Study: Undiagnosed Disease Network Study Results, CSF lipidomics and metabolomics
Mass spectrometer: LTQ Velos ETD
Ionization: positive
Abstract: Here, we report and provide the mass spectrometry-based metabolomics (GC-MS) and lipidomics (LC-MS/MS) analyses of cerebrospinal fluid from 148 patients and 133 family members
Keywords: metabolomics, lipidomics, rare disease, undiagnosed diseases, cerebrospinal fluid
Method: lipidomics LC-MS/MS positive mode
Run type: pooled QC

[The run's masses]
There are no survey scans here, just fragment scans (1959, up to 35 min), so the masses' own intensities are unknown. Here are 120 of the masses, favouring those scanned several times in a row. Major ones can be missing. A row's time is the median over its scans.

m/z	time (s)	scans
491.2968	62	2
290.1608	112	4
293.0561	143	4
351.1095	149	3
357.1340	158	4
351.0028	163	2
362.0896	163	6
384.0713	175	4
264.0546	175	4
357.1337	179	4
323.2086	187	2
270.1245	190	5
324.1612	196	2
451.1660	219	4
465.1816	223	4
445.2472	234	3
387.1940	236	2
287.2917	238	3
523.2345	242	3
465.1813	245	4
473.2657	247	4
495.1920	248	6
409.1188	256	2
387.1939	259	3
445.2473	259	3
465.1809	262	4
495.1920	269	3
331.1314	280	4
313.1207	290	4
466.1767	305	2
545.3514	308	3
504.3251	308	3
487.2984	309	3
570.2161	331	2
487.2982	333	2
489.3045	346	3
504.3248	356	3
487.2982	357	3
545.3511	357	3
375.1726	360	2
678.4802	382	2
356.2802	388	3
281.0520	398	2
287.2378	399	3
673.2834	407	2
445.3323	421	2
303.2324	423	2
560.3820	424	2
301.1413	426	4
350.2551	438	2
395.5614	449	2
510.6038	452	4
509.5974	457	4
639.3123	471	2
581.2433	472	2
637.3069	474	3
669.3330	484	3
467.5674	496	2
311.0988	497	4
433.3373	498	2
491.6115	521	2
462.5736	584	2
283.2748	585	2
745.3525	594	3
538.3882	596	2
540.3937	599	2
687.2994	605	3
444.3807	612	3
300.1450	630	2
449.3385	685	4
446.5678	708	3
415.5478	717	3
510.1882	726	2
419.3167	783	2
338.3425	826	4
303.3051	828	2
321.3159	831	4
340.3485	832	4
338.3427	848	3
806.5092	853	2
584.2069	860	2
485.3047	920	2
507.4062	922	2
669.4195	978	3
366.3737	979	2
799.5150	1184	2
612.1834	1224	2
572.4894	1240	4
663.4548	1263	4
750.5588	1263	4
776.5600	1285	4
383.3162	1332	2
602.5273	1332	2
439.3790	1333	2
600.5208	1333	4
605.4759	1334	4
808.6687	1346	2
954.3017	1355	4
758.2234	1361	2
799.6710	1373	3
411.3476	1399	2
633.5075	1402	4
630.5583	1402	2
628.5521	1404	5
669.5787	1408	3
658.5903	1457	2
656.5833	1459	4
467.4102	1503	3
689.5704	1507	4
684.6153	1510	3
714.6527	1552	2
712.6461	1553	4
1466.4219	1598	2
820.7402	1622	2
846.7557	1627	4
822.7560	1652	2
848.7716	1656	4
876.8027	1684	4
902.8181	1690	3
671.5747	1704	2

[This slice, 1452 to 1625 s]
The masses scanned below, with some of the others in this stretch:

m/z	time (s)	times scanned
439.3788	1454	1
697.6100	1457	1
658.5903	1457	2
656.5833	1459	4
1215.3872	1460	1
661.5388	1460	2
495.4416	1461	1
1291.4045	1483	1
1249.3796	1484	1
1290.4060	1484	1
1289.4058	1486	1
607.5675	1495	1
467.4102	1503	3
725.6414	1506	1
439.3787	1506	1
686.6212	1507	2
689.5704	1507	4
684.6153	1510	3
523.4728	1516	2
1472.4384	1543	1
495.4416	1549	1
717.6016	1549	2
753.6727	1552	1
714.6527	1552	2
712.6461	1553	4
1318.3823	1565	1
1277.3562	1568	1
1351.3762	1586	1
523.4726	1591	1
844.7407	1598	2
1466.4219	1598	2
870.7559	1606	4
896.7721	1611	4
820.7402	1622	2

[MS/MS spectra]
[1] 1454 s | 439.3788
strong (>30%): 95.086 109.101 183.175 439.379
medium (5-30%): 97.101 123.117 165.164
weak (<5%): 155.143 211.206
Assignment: Ion formula probably C27H51O4+.
Assigned peaks: 95.086 C7H11+; 97.101 C7H13+; 109.101 C8H13+; 123.117 C9H15+; 155.143 C10H19O+; 165.164 C12H21+; 183.175 C12H23O+; 211.206 C14H27O+; 439.379 precursor

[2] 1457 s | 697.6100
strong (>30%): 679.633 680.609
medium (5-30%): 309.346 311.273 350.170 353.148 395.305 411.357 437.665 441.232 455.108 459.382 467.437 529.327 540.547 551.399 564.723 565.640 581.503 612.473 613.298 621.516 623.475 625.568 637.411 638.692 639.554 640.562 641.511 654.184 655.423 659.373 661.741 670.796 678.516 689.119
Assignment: The ion is C41H81N2O6+. This ion alone may not settle the call.

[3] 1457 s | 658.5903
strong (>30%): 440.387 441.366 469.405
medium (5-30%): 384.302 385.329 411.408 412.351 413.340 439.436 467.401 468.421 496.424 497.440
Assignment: Ion formula probably C39H78NO6+. The selected precursor is its M+2 isotope peak.

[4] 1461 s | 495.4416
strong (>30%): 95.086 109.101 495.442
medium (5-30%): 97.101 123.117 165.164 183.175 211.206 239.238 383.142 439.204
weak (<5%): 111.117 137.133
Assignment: Ion formula probably C31H59O4+.
Assigned peaks: 95.086 C7H11+; 97.101 C7H13+; 109.101 C8H13+; 111.117 C8H15+; 123.117 C9H15+; 137.133 C10H17+; 165.164 C12H21+; 183.175 C12H23O+; 211.206 C14H27O+; 239.238 C16H31O+; 495.442 precursor

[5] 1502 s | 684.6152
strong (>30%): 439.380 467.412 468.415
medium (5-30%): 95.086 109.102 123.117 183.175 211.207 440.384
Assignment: [M+NH4]+ of TG 38:0, C41H78O6 (rule-based lipid annotation). Sum composition; the individual chains are not resolved.
Assigned peaks: 95.086 C7H11+; 109.102 C8H13+; 123.117 C9H15+; 183.175 C12H23O+; 211.207 C14H27O+; 439.380 C27H51O4+; 467.412 C29H55O4+

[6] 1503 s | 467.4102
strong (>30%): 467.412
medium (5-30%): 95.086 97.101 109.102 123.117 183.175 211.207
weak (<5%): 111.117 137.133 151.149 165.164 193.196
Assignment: Ion formula probably C29H55O4+.
Assigned peaks: 95.086 C7H11+; 97.101 C7H13+; 109.102 C8H13+; 111.117 C8H15+; 123.117 C9H15+; 137.133 C10H17+; 151.149 C11H19+; 165.164 C12H21+; 183.175 C12H23O+; 193.196 C14H25+; 211.207 C14H27O+; 467.412 precursor

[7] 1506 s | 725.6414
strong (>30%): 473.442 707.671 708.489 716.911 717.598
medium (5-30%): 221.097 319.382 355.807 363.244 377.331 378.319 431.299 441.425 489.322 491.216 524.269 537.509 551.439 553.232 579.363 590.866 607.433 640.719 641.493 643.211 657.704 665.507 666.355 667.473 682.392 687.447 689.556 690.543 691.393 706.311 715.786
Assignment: The ion is C43H85N2O6+. This ion alone may not settle the call.

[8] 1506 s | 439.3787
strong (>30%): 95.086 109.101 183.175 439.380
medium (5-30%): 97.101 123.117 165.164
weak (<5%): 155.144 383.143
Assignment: Ion formula probably C27H51O4+. Class: Glycerolipids.
Assigned peaks: 95.086 C7H11+; 97.101 C7H13+; 109.101 C8H13+; 123.117 C9H15+; 155.144 C10H19O+; 165.164 C12H21+; 183.175 C12H23O+; 439.380 precursor

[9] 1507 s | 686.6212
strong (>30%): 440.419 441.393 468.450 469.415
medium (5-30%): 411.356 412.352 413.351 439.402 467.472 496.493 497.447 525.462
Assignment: The ion is C41H82NO6+. The selected precursor is its M+2 isotope peak.

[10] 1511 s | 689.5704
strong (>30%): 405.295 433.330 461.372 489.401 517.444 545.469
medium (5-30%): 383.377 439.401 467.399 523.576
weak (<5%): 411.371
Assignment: Comes out with scan 5, and together they fit one molecule, C41H78O6, as [M+NH4]+ there and [M+Na]+ here. So this ion is probably C41H78NaO6+.

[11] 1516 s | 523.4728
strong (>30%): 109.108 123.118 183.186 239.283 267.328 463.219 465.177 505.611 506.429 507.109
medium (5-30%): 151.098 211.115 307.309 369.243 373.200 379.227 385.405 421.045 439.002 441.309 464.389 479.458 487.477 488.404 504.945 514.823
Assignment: The ion is C33H63O4+. A better scan would help confirm this.

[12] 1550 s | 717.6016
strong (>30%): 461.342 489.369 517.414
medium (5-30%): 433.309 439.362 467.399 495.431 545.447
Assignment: The ion is C43H82NaO6+. A better scan would help confirm this.

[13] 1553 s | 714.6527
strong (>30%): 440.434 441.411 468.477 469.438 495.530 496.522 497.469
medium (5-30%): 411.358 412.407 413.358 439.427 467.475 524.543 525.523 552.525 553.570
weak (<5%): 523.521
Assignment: Ion formula probably C43H86NO6+. The selected precursor is its M+2 isotope peak.

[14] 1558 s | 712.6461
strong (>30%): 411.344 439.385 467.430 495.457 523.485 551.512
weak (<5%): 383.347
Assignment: The ion is C43H86NO6+. A better scan would help confirm this.

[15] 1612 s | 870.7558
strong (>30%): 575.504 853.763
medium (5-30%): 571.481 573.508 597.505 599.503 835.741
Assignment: Ion formula probably C55H100NO6+. Some main peaks are unassigned, so the spectrum may be mixed.

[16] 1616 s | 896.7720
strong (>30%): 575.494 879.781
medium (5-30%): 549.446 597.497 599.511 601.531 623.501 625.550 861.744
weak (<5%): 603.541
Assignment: The ion is C57H102NO6+. Some main peaks are unassigned, so the spectrum may be mixed.

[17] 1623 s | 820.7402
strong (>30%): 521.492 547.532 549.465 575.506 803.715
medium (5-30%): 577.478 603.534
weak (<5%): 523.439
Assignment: The ion is C51H98NO6+.

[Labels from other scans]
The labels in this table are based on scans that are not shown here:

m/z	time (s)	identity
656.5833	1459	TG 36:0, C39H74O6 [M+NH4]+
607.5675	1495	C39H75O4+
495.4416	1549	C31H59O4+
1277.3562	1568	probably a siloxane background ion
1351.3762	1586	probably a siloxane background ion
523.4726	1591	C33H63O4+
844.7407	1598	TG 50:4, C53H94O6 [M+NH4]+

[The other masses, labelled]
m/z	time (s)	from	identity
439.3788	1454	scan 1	tentatively C27H51O4+
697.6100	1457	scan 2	probably C41H81N2O6+
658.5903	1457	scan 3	perhaps an isotope peak of C39H78NO6+
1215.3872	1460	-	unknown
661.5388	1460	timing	probably [M+Na]+ of the molecule that gives 656.5833 (TG 36:0)
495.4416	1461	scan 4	tentatively C31H59O4+
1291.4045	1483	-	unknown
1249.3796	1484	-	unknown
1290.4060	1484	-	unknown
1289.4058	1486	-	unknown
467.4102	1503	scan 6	tentatively C29H55O4+
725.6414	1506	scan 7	probably C43H85N2O6+
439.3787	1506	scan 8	tentatively C27H51O4+
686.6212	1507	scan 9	perhaps an isotope peak of C41H82NO6+
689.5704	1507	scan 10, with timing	probably [M+Na]+ of the molecule that gives 684.6153 (TG 38:0)
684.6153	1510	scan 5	TG 38:0, C41H78O6 [M+NH4]+
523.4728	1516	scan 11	probably C33H63O4+
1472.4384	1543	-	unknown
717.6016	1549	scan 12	probably C43H82NaO6+
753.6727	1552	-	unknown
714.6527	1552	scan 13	perhaps an isotope peak of C43H86NO6+
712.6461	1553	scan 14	probably C43H86NO6+
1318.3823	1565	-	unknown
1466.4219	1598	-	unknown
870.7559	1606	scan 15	tentatively C55H100NO6+ (the spectrum may be mixed)
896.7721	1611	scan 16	probably C57H102NO6+ (the spectrum may be mixed)
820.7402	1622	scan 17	probably C51H98NO6+

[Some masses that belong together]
- At 1459 s, 2 masses probably come from one molecule, TG 36:0 (C39H74O6): 656.5833 [M+NH4]+ and 661.5388 [M+Na]+.
- At 1510 s, 2 masses probably come from one molecule, TG 38:0 (C41H78O6): 684.6153 [M+NH4]+ and 689.5704 [M+Na]+.